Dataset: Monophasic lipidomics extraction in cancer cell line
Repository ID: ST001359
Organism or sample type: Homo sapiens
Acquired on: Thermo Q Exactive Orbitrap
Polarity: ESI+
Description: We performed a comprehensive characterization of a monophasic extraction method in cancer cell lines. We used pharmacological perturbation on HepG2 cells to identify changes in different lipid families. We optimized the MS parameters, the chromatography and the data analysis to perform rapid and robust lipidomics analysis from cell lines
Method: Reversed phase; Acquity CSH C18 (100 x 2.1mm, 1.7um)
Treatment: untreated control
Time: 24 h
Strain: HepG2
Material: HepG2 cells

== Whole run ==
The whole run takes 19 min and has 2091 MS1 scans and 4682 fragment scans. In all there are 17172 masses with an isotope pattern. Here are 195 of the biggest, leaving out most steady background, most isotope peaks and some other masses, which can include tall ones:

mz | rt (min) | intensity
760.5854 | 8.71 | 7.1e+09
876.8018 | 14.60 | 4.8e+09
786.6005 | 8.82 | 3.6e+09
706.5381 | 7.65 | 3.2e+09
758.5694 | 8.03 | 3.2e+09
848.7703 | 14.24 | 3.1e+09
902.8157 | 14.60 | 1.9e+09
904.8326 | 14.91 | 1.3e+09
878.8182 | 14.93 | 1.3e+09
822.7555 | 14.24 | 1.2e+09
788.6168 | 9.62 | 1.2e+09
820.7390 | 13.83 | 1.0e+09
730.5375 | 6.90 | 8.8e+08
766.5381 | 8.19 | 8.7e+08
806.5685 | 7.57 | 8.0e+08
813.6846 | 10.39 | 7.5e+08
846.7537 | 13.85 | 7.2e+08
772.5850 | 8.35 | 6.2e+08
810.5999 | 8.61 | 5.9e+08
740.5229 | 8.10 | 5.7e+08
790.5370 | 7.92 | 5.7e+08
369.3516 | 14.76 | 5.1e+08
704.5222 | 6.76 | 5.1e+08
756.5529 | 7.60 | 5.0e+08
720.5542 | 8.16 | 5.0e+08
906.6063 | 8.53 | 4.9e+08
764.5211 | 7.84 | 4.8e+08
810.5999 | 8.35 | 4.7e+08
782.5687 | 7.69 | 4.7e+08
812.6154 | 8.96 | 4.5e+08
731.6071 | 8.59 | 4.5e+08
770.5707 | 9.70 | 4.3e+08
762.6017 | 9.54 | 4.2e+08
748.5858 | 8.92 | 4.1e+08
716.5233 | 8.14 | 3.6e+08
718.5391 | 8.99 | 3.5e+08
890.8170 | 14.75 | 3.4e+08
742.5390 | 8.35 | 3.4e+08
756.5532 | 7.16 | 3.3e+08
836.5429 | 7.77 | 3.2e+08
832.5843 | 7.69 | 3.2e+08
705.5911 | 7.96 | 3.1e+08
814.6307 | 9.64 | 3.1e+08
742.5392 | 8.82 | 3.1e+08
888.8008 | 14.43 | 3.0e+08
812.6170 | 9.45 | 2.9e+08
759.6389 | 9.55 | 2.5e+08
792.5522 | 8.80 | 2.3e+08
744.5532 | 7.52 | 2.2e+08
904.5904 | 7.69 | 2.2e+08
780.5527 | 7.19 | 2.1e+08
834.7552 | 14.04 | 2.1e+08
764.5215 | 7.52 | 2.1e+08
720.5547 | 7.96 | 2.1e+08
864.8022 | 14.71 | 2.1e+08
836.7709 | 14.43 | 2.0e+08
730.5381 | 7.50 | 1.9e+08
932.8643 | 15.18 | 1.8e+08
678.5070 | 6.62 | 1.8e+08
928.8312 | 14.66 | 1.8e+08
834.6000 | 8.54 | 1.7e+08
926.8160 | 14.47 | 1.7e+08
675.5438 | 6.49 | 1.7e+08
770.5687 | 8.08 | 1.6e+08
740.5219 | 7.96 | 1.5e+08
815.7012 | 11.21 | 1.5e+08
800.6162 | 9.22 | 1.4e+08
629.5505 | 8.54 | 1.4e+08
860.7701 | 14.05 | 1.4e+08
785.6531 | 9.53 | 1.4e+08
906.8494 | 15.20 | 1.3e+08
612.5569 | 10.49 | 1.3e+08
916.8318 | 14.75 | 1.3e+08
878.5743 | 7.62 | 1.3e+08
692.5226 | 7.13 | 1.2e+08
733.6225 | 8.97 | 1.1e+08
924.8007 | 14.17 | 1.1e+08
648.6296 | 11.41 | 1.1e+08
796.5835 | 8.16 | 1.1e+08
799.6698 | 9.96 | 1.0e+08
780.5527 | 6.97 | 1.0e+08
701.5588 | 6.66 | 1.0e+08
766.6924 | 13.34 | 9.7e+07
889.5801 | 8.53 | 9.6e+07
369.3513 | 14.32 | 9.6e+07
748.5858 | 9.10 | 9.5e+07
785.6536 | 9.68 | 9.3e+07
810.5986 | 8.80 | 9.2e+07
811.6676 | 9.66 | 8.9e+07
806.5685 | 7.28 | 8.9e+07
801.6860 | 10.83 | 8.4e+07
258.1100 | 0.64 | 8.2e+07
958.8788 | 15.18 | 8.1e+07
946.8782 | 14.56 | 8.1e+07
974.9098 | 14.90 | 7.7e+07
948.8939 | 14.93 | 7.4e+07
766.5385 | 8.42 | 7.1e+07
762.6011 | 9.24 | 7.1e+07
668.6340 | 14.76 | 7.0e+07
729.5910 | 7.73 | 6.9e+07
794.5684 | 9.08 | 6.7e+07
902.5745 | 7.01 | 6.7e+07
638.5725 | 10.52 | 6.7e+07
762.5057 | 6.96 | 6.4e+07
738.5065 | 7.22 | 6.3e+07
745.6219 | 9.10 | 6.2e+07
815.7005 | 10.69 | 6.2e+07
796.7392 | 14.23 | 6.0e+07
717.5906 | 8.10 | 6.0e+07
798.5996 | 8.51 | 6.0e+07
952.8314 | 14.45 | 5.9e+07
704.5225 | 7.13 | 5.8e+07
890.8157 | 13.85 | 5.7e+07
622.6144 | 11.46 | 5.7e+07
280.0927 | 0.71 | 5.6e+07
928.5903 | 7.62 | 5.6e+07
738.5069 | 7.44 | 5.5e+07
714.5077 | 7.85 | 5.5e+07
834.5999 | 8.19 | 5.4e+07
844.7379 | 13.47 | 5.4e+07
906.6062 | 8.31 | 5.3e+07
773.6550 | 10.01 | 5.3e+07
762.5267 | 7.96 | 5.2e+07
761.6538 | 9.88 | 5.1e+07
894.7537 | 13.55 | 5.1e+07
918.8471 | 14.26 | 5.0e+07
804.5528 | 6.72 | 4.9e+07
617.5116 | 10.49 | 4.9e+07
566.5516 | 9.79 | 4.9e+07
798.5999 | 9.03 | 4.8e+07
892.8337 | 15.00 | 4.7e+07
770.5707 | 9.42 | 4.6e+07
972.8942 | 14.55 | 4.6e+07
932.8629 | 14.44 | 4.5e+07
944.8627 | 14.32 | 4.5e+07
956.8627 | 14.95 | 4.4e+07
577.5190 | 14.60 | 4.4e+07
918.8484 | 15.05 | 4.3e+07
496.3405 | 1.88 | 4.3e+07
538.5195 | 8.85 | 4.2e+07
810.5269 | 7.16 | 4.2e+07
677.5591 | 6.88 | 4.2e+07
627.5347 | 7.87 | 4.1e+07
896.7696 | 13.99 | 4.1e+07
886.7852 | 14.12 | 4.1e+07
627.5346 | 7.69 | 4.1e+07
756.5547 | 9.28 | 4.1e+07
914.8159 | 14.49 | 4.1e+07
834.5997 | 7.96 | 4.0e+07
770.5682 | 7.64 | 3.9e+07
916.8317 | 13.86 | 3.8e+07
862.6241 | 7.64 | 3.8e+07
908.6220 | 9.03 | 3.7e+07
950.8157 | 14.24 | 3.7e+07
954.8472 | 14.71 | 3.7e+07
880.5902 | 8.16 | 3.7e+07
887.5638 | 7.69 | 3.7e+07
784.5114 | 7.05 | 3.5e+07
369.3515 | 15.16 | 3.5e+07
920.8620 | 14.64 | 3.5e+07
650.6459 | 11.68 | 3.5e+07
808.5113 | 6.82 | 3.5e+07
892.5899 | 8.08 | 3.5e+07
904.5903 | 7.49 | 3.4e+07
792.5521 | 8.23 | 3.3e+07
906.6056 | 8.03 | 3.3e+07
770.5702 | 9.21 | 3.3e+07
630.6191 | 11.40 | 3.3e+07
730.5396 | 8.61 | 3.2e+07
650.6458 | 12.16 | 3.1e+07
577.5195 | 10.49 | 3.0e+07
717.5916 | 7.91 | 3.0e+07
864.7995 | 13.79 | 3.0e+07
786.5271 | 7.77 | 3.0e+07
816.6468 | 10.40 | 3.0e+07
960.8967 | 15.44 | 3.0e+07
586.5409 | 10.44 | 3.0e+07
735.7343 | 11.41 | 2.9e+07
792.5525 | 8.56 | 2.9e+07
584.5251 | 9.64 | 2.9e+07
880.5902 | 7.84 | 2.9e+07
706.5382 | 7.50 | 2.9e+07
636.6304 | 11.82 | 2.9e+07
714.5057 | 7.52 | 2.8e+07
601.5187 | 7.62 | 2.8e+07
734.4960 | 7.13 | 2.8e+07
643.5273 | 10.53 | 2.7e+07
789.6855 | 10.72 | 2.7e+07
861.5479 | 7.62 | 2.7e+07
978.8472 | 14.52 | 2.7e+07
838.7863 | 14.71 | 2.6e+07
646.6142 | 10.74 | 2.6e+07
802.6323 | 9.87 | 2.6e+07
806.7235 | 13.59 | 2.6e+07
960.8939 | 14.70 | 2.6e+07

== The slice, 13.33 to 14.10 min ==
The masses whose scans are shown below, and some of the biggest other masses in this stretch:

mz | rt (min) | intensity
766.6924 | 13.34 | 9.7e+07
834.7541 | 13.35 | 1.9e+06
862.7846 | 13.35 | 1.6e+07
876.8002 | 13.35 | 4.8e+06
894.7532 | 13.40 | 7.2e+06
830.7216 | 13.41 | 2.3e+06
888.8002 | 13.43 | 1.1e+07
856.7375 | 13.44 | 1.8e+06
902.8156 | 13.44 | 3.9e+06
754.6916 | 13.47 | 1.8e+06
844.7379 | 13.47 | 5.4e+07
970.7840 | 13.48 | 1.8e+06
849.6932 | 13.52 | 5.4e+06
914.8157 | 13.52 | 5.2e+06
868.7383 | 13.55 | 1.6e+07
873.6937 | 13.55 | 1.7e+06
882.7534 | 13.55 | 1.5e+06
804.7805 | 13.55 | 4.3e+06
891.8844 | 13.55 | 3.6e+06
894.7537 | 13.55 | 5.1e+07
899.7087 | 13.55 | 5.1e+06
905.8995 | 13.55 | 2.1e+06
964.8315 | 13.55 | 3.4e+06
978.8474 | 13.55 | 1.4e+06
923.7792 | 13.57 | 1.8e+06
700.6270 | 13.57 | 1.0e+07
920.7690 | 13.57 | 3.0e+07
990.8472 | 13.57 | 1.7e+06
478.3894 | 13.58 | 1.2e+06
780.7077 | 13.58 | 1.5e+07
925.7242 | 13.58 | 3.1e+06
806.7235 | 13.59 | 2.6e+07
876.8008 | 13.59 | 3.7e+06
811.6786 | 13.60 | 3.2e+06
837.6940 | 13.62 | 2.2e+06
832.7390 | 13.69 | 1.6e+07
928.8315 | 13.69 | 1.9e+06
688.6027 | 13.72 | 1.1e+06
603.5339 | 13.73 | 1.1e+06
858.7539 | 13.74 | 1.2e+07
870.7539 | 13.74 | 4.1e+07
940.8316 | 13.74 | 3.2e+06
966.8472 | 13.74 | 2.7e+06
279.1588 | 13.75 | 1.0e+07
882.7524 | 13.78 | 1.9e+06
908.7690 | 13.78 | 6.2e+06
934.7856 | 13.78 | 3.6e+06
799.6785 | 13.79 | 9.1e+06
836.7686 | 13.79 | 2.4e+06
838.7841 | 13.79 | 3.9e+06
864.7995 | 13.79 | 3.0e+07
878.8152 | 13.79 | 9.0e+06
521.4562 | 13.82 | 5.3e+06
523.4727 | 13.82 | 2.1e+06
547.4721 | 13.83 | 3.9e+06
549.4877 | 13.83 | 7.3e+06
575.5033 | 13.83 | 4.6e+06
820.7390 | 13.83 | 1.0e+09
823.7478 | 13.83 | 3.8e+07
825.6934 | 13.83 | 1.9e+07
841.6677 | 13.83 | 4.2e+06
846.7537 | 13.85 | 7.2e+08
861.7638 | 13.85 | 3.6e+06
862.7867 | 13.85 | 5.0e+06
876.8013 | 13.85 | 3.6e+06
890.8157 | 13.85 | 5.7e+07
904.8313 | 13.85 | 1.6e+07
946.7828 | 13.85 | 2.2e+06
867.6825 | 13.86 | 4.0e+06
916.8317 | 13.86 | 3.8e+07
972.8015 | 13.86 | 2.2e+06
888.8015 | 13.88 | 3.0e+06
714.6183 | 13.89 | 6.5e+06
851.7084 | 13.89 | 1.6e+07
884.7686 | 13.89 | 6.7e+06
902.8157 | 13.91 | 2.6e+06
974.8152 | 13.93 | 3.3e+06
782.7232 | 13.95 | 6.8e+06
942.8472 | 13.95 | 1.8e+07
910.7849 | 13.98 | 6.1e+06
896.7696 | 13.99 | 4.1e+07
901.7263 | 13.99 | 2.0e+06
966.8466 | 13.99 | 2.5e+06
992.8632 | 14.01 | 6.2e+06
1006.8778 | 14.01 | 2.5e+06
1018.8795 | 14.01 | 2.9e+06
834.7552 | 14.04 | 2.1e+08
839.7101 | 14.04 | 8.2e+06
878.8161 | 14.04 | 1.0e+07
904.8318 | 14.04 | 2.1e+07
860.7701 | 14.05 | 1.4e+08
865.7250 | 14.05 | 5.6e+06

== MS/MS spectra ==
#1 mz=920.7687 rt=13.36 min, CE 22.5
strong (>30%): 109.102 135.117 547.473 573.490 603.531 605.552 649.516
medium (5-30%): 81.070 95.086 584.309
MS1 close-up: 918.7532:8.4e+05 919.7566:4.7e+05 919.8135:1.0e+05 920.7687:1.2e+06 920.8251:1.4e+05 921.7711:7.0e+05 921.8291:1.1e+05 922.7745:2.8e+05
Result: Composition C59H102NO6+; not identified further. Likely class: Glycerolipids.
Fragment ions:
81.070: C6H9+
95.086: C7H11+
109.102: C8H13+
135.117: C10H15+
547.473: C35H63O4+
603.531: C39H71O4+
605.552: C39H73O4+
649.516: C43H69O4+

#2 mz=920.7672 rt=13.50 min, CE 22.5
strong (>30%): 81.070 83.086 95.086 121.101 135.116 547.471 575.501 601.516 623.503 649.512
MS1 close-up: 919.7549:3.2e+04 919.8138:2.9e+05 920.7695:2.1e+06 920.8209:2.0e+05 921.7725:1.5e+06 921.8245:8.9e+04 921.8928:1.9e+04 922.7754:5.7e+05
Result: Composition C59H102NO6+; not identified further.
Fragment ions:
81.070: C6H9+
83.086: C6H11+
95.086: C7H11+
121.101: C9H13+
135.116: C10H15+
547.471: C35H63O4+
575.501: C37H67O4+
601.516: C39H69O4+
623.503: C41H67O4+

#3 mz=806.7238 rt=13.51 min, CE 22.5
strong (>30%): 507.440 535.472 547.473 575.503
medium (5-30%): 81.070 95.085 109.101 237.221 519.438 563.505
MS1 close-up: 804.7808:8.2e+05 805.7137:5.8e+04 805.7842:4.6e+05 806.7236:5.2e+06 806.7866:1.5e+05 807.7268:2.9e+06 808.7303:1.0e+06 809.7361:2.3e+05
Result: Lipid: TG 47:2 (C50H92O6, [M+NH4]+).
Fragment ions:
81.070: C6H9+
95.085: C7H11+
109.101: C8H13+
237.221: C16H29O+
507.440: C32H59O4+
519.438: C33H59O4+
535.472: C34H63O4+
547.473: C35H63O4+
563.505: C36H67O4+
575.503: C37H67O4+

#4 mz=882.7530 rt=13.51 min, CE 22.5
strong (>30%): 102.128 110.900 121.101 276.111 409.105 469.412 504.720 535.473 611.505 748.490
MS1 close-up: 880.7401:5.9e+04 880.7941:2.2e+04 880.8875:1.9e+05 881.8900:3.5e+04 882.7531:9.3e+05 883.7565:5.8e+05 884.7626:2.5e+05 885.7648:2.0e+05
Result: Ion formula probably C56H100NO6+.

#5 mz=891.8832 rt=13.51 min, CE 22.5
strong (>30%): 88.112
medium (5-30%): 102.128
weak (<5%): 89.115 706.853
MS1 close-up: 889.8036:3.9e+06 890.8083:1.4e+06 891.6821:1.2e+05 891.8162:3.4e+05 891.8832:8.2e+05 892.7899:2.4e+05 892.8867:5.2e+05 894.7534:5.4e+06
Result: Small ions: 102.128 C6H16N+, 88.112 C5H14N+.

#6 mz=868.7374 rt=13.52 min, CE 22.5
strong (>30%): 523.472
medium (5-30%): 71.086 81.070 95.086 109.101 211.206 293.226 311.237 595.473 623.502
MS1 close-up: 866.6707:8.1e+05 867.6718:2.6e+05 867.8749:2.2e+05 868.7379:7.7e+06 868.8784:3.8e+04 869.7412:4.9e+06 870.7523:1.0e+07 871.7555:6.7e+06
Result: Level 3: TG 52:6 | C55H94O6 | [M+NH4]+.
Fragment ions:
71.086: C5H11+
81.070: C6H9+
95.086: C7H11+
109.101: C8H13+
211.206: C14H27O+
293.226: C22H29+
311.237: C22H31O+
523.472: C33H63O4+
595.473: C39H63O4+
623.502: C41H67O4+

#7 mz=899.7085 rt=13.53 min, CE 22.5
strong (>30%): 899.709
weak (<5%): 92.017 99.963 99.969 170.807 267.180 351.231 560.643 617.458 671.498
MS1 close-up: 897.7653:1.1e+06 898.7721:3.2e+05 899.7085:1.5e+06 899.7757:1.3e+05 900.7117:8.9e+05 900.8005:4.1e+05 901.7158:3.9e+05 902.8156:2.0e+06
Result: Composition C57H96NaO6+; not identified further. Another ion of the same compound would help confirm this.

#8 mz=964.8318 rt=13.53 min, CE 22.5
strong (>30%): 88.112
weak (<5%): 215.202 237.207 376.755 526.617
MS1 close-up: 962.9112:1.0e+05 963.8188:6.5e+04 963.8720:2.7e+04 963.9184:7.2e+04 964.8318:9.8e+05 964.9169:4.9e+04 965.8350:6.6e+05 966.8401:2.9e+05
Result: Ion formula probably C62H110NO6+.
Fragment ions:
88.112: C5H14N+

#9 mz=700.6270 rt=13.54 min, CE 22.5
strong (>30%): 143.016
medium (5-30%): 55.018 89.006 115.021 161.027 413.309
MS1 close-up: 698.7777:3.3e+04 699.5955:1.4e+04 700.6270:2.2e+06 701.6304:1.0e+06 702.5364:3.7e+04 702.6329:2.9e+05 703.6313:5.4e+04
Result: Ion formula probably C42H86NO4S+.
Fragment ions:
55.018: C3H3O+
89.006: C3H5OS+
115.021: C5H7OS+
143.016: C6H7O2S+
161.027: C6H9O3S+
Structure candidates for C42H82O4S [M+NH4]+, most likely first:
CC(C)CCCCCCCCCCCCCCCOC(=O)CCSCCC(=O)OCCCCCCCCCCCCCCCC(C)C, p=0.20
octadecyl 3-(3-octadecoxy-3-oxopropyl)sulfanylpropanoate, CCCCCCCCCCCCCCCCCCOC(=O)CCSCCC(=O)OCCCCCCCCCCCCCCCCCC, p=0.11
CCCCCCCCC(CCCCCCCC)COC(=O)CCSCCC(=O)OCC(CCCCCCCC)CCCCCCCC, p=0.07
none of these, p=0.62

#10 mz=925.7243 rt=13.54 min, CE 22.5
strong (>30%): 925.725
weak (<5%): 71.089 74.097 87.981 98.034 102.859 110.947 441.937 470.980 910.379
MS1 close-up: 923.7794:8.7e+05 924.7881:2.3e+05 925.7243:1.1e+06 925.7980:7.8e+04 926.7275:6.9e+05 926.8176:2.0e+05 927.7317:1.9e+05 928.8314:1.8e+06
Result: Composition C59H98NaO6+; not identified further. Another ion of the same compound would help confirm this.

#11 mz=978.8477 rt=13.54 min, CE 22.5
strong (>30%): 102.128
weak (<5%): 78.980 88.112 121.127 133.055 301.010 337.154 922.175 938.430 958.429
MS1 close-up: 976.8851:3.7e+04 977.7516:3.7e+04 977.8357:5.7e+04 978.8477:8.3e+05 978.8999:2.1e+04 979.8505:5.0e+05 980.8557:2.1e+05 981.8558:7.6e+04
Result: Ion formula probably C63H112NO6+.

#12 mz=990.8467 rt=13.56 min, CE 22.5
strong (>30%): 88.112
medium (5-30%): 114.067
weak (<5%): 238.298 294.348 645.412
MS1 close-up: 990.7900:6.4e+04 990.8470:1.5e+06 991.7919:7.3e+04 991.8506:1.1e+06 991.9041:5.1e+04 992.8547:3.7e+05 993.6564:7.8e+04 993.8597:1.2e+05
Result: Ion formula probably C64H112NO6+.

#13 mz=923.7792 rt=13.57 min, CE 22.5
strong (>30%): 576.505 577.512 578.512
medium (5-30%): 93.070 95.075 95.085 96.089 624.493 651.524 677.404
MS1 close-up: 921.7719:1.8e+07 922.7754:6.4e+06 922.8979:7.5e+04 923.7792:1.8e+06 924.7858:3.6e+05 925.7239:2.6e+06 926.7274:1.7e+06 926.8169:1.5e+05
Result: Ion formula probably C58H103N2O6+. Another ion of the same compound would help confirm this.
Fragment ions:
93.070: C7H9+
95.085: C7H11+
578.512: C36H68NO4+
651.524: C42H69NO4+•

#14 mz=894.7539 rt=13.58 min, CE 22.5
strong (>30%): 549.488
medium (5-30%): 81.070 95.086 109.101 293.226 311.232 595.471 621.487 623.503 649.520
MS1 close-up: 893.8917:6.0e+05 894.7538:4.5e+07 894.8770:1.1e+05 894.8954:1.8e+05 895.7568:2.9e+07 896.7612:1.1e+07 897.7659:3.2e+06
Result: [M+NH4]+ of TG 54:7, C57H96O6 (rule-based lipid annotation).
Fragment ions:
81.070: C6H9+
95.086: C7H11+
109.101: C8H13+
293.226: C22H29+
549.488: C35H65O4+
595.471: C39H63O4+
621.487: C41H65O4+
623.503: C41H67O4+
649.520: C43H69O4+

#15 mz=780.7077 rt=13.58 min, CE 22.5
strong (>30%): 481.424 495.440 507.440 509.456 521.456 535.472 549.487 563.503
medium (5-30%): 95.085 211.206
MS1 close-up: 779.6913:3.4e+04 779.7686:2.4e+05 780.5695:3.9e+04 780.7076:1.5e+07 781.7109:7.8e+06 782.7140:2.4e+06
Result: [M+NH4]+ of TG 45:1, C48H90O6 (rule-based lipid annotation).
Fragment ions:
95.085: C7H11+
211.206: C14H27O+
481.424: C30H57O4+
495.440: C31H59O4+
507.440: C32H59O4+
509.456: C32H61O4+
521.456: C33H61O4+
535.472: C34H63O4+
549.487: C35H65O4+
563.503: C36H67O4+

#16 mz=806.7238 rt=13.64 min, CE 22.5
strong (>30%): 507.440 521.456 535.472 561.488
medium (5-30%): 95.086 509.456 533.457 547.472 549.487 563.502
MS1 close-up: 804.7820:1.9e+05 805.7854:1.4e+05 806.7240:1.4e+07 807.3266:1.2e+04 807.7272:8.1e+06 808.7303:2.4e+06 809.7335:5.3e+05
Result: triacylglycerol; TG 47:2; C50H92O6; [M+NH4]+.
Fragment ions:
95.086: C7H11+
507.440: C32H59O4+
509.456: C32H61O4+
521.456: C33H61O4+
533.457: C34H61O4+
535.472: C34H63O4+
547.472: C35H63O4+
549.487: C35H65O4+
561.488: C36H65O4+
563.502: C36H67O4+

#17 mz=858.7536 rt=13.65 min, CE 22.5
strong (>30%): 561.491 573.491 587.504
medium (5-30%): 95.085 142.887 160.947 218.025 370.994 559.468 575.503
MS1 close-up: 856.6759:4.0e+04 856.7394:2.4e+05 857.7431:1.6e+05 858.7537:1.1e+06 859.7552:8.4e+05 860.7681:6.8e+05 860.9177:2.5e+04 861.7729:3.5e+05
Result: Level 3: TG 51:4 | C54H96O6 | [M+NH4]+.
Fragment ions:
95.085: C7H11+
561.491: C36H65O4+
575.503: C37H67O4+
587.504: C38H67O4+

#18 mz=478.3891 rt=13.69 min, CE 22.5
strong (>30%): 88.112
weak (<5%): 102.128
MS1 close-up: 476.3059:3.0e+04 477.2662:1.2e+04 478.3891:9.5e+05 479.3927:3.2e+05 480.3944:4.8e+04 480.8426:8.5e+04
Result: Composition C29H52NO4+; not identified further.
Fragment ions:
88.112: C5H14N+

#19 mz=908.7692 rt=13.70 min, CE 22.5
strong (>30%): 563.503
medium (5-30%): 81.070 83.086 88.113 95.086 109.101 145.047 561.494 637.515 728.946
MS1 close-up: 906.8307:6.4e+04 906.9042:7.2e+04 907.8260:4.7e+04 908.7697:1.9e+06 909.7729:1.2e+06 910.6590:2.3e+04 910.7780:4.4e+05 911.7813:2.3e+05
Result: Ion C58H102NO6+, likely [M+NH4]+ of C58H98O6; structure open.
Fragment ions:
81.070: C6H9+
83.086: C6H11+
95.086: C7H11+
109.101: C8H13+
563.503: C36H67O4+
637.515: C42H69O4+

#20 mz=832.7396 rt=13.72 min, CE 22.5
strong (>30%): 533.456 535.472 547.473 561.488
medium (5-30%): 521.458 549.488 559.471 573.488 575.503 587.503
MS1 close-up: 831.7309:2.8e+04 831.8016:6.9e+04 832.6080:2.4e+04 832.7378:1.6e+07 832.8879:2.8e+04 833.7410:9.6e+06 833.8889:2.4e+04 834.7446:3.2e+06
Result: triacylglycerol; TG 49:3; C52H94O6; [M+NH4]+.
Fragment ions:
521.458: C33H61O4+
533.456: C34H61O4+
535.472: C34H63O4+
547.473: C35H63O4+
549.488: C35H65O4+
559.471: C36H63O4+
561.488: C36H65O4+
573.488: C37H65O4+
575.503: C37H67O4+
587.503: C38H67O4+

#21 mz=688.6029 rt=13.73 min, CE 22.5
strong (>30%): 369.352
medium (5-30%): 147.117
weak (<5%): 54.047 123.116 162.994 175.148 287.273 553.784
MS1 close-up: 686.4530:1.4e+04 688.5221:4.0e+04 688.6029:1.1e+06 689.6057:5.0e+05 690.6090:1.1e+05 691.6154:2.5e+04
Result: cholesteryl ester; CE 20:5; C47H74O2; [M+NH4]+.
Fragment ions:
147.117: C11H15+
369.352: C27H45+

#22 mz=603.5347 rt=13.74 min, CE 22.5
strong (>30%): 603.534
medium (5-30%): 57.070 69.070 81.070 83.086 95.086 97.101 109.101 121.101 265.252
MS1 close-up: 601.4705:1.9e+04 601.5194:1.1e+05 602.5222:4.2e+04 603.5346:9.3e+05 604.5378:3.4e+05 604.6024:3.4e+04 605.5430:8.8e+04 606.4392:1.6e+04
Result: Ion formula probably C39H71O4+.
Fragment ions:
57.070: C4H9+
69.070: C5H9+
81.070: C6H9+
83.086: C6H11+
95.086: C7H11+
97.101: C7H13+
109.101: C8H13+
121.101: C9H13+
265.252: C18H33O+
603.534: C39H71O4+ precursor

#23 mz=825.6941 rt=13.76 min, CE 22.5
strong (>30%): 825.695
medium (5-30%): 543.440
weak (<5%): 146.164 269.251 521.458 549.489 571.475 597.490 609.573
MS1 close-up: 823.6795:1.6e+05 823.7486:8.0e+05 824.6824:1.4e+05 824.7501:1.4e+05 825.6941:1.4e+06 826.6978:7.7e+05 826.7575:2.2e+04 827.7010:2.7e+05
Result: Ion C51H94NaO6+, likely [M+Na]+ of C51H94O6; structure open. Likely class: Glycerolipids.
Fragment ions:
521.458: C33H61O4+
549.489: C35H65O4+
571.475: C37H63O4+
825.695: C51H94NaO6+ precursor

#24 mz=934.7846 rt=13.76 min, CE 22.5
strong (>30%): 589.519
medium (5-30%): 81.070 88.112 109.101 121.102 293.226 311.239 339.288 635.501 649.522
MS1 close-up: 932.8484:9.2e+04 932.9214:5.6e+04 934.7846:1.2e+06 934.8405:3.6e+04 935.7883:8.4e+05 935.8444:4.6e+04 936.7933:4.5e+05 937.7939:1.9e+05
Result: Composition C60H104NO6+; not identified further.
Fragment ions:
81.070: C6H9+
109.101: C8H13+
121.102: C9H13+
293.226: C22H29+
311.239: C22H31O+
339.288: C21H39O3+
589.519: C38H69O4+
635.501: C42H67O4+
649.522: C43H69O4+

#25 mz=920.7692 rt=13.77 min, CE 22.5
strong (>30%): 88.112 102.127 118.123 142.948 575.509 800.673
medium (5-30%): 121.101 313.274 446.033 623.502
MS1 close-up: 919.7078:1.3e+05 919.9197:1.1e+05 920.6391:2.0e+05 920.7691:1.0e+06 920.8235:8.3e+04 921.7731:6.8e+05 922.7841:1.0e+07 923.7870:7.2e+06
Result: Composition C59H102NO6+; not identified further. Likely class: Glycerolipids.
Fragment ions:
121.101: C9H13+
313.274: C19H37O3+
623.502: C41H67O4+
800.673: C50H90NO6+

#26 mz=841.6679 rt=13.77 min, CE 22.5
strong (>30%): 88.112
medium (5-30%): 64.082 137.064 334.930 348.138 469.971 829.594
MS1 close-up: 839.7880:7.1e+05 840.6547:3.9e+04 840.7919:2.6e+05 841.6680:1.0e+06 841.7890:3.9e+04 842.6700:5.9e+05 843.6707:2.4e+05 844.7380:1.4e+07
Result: Comes out with scan 23, and together they fit one molecule, C51H94O6, as [M+Na]+ there and [M+K]+ here. So this ion is probably C51H94KO6+.

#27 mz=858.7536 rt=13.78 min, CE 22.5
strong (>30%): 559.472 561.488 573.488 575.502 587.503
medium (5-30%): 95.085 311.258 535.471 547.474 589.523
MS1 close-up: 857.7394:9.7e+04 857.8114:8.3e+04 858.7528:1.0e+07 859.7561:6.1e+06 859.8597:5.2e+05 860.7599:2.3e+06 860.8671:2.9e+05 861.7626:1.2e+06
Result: Lipid: TG 51:4 (C54H96O6, [M+NH4]+).
Fragment ions:
95.085: C7H11+
311.258: C19H35O3+
535.471: C34H63O4+
547.474: C35H63O4+
559.472: C36H63O4+
561.488: C36H65O4+
573.488: C37H65O4+
575.502: C37H67O4+
587.503: C38H67O4+

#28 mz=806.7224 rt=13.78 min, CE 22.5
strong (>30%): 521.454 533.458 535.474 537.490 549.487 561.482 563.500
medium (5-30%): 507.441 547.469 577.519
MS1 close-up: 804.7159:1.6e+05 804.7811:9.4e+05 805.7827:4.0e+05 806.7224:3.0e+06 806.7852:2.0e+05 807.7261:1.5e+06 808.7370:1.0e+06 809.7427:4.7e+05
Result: triacylglycerol; TG 47:2; C50H92O6; [M+NH4]+. Only the total of carbons and double bonds is known.
Fragment ions:
507.441: C32H59O4+
521.454: C33H61O4+
533.458: C34H61O4+
535.474: C34H63O4+
537.490: C34H65O4+
547.469: C35H63O4+
549.487: C35H65O4+
563.500: C36H67O4+
577.519: C37H69O4+

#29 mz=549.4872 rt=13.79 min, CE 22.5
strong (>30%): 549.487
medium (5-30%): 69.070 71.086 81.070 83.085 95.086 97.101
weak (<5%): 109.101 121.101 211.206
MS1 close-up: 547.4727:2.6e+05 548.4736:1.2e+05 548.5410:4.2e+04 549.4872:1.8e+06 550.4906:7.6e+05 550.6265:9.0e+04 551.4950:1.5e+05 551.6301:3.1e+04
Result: Comes out with scan 23, whose fragments include this mass, so it may be a piece formed before the scan. Going by this scan only: Composition C35H65O4+; not identified further.
Fragment ions:
69.070: C5H9+
71.086: C5H11+
81.070: C6H9+
83.085: C6H11+
95.086: C7H11+
97.101: C7H13+
109.101: C8H13+
121.101: C9H13+
211.206: C14H27O+
549.487: C35H65O4+ precursor

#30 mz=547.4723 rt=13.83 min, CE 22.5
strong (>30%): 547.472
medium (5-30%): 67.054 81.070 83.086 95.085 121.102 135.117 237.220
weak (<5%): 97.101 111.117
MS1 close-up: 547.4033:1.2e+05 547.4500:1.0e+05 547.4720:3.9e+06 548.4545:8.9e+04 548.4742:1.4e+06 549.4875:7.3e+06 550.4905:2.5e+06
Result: Composition C35H63O4+; not identified further. Likely class: Glycerolipids.
Fragment ions:
67.054: C5H7+
81.070: C6H9+
83.086: C6H11+
95.085: C7H11+
97.101: C7H13+
111.117: C8H15+
121.102: C9H13+
135.117: C10H15+
237.220: C16H29O+
547.472: C35H63O4+ precursor

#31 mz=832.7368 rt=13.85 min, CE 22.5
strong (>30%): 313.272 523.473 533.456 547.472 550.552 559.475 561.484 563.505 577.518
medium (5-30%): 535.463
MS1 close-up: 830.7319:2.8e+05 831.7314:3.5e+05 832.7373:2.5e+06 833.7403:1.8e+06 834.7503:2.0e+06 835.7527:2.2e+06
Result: Lipid: TG 49:3 (C52H94O6, [M+NH4]+).
Fragment ions:
313.272: C19H37O3+
523.473: C33H63O4+
533.456: C34H61O4+
547.472: C35H63O4+
559.475: C36H63O4+
561.484: C36H65O4+
563.505: C36H67O4+
577.518: C37H69O4+

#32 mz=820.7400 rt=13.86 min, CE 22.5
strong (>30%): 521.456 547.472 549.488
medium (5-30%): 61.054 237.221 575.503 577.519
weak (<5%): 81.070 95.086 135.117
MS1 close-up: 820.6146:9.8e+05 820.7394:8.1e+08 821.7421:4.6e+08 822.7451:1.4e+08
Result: Elutes with scan 23, and together they fit one molecule, C51H94O6, as [M+Na]+ there and [M+NH4]+ here. [M+NH4]+ of TG 48:2, C51H94O6 (rule-based lipid annotation). Sum composition; the individual chains are not resolved.
Fragment ions:
95.086: C7H11+
237.221: C16H29O+
521.456: C33H61O4+
547.472: C35H63O4+
549.488: C35H65O4+
575.503: C37H67O4+
577.519: C37H69O4+

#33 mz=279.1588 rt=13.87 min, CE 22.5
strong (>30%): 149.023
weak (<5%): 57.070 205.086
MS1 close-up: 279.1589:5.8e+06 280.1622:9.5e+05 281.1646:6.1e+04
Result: Ion C16H23O4+, likely [M+H]+ of C16H22O4; structure open.
Fragment ions:
149.023: C8H5O3+
Structure candidates for C16H22O4 [M+H]+, most likely first:
Dibutyl phthalate, CCCCOC(=O)c1ccccc1C(=O)OCCCC, p=0.44
Diisobutyl phthalate, CC(C)COC(=O)c1ccccc1C(=O)OCC(C)C, p=0.08
Butyl isobutyl phthalate, CCCCOC(=O)c1ccccc1C(=O)OCC(C)C, p=0.05
Octyl hydrogen phthalate, CCCCCCCCOC(=O)c1ccccc1C(=O)O, p=0.05
none of these, p=0.38

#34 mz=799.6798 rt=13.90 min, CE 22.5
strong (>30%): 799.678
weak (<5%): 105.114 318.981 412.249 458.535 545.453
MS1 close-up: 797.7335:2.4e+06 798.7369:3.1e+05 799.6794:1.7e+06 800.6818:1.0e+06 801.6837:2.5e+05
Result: Ion formula probably C51H91O6+. This scan alone may not settle the call.

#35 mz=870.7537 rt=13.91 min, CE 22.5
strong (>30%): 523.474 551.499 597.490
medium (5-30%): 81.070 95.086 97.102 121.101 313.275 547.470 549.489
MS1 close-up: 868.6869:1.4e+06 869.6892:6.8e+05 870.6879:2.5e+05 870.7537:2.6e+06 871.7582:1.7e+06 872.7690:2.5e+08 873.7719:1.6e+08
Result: Level 3: TG 52:5 | C55H96O6 | [M+NH4]+.
Fragment ions:
81.070: C6H9+
95.086: C7H11+
97.102: C7H13+
121.101: C9H13+
313.275: C19H37O3+
523.474: C33H63O4+
547.470: C35H63O4+
549.489: C35H65O4+
597.490: C39H65O4+

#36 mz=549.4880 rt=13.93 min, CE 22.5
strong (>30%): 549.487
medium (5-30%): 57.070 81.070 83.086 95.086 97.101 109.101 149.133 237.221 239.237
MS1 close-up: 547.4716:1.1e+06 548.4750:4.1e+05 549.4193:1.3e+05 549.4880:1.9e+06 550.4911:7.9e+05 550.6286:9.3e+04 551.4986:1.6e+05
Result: Elutes with scan 32, which has this ion among its fragments, so it may be a piece broken off in the ion source. From this scan alone: Ion formula probably C35H65O4+.
Fragment ions:
57.070: C4H9+
81.070: C6H9+
83.086: C6H11+
95.086: C7H11+
97.101: C7H13+
109.101: C8H13+
149.133: C11H17+
237.221: C16H29O+
239.237: C16H31O+
549.487: C35H65O4+ precursor

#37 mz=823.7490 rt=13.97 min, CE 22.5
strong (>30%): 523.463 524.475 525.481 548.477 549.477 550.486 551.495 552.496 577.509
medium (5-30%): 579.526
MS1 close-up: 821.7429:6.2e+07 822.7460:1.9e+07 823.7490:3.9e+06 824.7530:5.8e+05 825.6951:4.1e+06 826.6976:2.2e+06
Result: Composition C50H99N2O6+; not identified further. Another ion of the same compound would help confirm this.
Fragment ions:
549.477: C34H63NO4+•
550.486: C34H64NO4+
552.496: C34H66NO4+
577.509: C36H67NO4+•

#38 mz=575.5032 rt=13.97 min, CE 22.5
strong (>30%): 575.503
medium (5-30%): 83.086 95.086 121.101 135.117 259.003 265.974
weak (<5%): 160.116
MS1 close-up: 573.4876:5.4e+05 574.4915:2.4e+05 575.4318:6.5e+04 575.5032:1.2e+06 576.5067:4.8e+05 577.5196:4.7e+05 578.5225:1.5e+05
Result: Ion C37H67O4+, likely [M+H-H2O]+ of C37H68O5; structure open. This scan alone may not settle the call.
Fragment ions:
83.086: C6H11+
95.086: C7H11+
121.101: C9H13+
135.117: C10H15+
575.503: C37H67O4+ precursor

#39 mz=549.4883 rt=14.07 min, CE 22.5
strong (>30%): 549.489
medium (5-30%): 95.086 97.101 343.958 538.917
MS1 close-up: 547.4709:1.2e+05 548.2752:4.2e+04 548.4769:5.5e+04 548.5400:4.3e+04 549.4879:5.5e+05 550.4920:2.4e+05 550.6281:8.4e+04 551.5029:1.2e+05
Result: This mass peaks at the same time as that of scan 32, which has this ion among its fragments, so it may be a piece broken off in the ion source. From this scan alone: Ion formula probably C35H65O4+. This scan alone may not settle the call.

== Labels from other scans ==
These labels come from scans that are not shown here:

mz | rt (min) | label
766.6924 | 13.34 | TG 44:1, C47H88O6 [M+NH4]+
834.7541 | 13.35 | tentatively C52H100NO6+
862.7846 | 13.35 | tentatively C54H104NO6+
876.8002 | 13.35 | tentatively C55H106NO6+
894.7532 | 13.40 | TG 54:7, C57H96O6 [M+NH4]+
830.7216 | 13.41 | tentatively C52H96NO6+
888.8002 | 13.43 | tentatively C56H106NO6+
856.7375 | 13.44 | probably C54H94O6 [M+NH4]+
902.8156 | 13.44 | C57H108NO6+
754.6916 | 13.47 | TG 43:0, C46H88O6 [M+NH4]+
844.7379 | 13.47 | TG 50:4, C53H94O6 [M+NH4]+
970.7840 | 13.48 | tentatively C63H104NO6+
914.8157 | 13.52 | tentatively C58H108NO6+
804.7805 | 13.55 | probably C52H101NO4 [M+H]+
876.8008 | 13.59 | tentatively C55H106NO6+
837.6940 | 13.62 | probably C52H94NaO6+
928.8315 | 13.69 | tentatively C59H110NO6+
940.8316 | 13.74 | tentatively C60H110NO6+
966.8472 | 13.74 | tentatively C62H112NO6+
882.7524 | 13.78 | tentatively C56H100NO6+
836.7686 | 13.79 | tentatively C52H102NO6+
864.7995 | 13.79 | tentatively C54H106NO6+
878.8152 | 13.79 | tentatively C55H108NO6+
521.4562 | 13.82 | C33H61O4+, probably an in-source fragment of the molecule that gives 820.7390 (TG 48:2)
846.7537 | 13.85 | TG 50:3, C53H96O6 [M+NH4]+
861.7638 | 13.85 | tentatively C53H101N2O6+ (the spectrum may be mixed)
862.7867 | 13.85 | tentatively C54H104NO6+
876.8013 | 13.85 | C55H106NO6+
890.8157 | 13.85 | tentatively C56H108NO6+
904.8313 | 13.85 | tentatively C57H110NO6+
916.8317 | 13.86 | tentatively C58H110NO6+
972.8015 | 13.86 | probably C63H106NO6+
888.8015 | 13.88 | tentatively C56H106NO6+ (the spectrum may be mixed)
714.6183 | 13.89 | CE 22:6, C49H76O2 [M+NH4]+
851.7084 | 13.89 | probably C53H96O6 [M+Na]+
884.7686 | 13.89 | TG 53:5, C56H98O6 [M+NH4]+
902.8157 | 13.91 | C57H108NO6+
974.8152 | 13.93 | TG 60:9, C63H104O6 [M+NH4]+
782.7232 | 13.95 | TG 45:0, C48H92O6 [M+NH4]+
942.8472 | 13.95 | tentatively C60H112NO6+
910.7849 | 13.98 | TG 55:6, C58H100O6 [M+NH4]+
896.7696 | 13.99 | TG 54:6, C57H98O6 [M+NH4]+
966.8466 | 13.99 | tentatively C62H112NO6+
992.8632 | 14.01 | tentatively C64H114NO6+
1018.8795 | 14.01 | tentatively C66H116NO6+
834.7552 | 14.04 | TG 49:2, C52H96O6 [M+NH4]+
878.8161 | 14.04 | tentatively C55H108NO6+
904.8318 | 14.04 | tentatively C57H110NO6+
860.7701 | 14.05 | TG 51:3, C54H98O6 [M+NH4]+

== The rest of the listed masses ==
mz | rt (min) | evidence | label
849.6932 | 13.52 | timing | probably [M+Na]+ of the molecule that gives 844.7379 (TG 50:4)
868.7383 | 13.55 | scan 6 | TG 52:6, C55H94O6 [M+NH4]+
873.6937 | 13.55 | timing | probably [M+Na]+ of the molecule that gives 868.7383 (TG 52:6)
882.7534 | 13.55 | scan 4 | tentatively C56H100NO6+
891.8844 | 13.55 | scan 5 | unknown
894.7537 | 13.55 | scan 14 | TG 54:7, C57H96O6 [M+NH4]+
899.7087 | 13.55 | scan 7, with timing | probably [M+Na]+ of the molecule that gives 894.7537 (TG 54:7)
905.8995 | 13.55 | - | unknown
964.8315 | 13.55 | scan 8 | tentatively C62H110NO6+
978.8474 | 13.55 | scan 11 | tentatively C63H112NO6+
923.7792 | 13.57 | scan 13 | tentatively C58H103N2O6+
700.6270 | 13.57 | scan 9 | tentatively C42H86NO4S+
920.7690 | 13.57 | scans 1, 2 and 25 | C59H102NO6+
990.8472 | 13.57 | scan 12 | tentatively C64H112NO6+
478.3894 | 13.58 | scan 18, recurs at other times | C29H52NO4+ (perhaps background, or a peak's tail)
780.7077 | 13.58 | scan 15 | TG 45:1, C48H90O6 [M+NH4]+
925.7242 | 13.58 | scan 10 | probably C59H98NaO6+
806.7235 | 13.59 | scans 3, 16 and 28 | TG 47:2, C50H92O6 [M+NH4]+
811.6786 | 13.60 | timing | probably [M+Na]+ of the molecule that gives 806.7235 (TG 47:2)
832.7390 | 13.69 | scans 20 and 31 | TG 49:3, C52H94O6 [M+NH4]+
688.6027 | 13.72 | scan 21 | CE 20:5, C47H74O2 [M+NH4]+
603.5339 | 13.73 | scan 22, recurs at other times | tentatively C39H71O4+ (perhaps background, or a peak's tail)
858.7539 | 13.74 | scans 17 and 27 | TG 51:4, C54H96O6 [M+NH4]+
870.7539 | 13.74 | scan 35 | TG 52:5, C55H96O6 [M+NH4]+
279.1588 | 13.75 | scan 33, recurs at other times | probably C16H22O4 [M+H]+ (perhaps background, or a peak's tail)
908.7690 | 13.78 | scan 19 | probably C58H98O6 [M+NH4]+
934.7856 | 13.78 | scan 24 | C60H104NO6+
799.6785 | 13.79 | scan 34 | tentatively C51H91O6+
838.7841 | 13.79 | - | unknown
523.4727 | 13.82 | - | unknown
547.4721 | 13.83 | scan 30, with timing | C35H63O4+, probably an in-source fragment of the molecule that gives 820.7390 (TG 48:2)
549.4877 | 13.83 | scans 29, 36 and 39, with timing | C35H65O4+, probably an in-source fragment of the molecule that gives 820.7390 (TG 48:2)
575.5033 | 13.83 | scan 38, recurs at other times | probably C37H68O5 [M+H-H2O]+ (perhaps background, or a peak's tail)
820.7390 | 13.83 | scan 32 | TG 48:2, C51H94O6 [M+NH4]+
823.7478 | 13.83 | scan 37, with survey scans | probably an isotope peak of 820.7390, and not the ion that its scan alone suggests
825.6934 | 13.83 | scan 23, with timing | probably [M+Na]+ of the molecule that gives 820.7390 (TG 48:2)
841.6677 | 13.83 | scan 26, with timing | probably [M+K]+ of the molecule that gives 820.7390 (TG 48:2)
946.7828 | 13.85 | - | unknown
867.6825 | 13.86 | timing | probably [M+K]+ of the molecule that gives 846.7537 (TG 50:3)
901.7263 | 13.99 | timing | probably [M+Na]+ of the molecule that gives 896.7696 (TG 54:6)
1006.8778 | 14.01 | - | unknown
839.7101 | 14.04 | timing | probably [M+Na]+ of the molecule that gives 834.7552 (TG 49:2)
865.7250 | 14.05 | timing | probably [M+Na]+ of the molecule that gives 860.7701 (TG 51:3)

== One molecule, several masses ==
- At 13.47 min, 2 masses probably come from one molecule, TG 50:4 (C53H94O6): 844.7379 [M+NH4]+ and 849.6932 [M+Na]+.
- At 13.55 min, 2 masses probably come from one molecule, TG 52:6 (C55H94O6): 868.7383 [M+NH4]+ and 873.6937 [M+Na]+.
- At 13.55 min, 2 masses probably come from one molecule, TG 54:7 (C57H96O6): 894.7537 [M+NH4]+ and 899.7087 [M+Na]+.
- At 13.59 min, 2 masses probably come from one molecule, TG 47:2 (C50H92O6): 806.7235 [M+NH4]+ and 811.6786 [M+Na]+.
- At 13.83 min, 6 masses probably come from one molecule, TG 48:2 (C51H94O6): 820.7390 [M+NH4]+, 825.6934 [M+Na]+, 841.6677 [M+K]+, 521.4562 fragment, 547.4721 fragment and 549.4877 fragment.
- At 13.85 min, 2 masses probably come from one molecule, TG 50:3 (C53H96O6): 846.7537 [M+NH4]+ and 867.6825 [M+K]+.
- At 13.99 min, 2 masses probably come from one molecule, TG 54:6 (C57H98O6): 896.7696 [M+NH4]+ and 901.7263 [M+Na]+.
- At 14.04 min, 2 masses probably come from one molecule, TG 49:2 (C52H96O6): 834.7552 [M+NH4]+ and 839.7101 [M+Na]+.
- At 14.05 min, 2 masses probably come from one molecule, TG 51:3 (C54H98O6): 860.7701 [M+NH4]+ and 865.7250 [M+Na]+.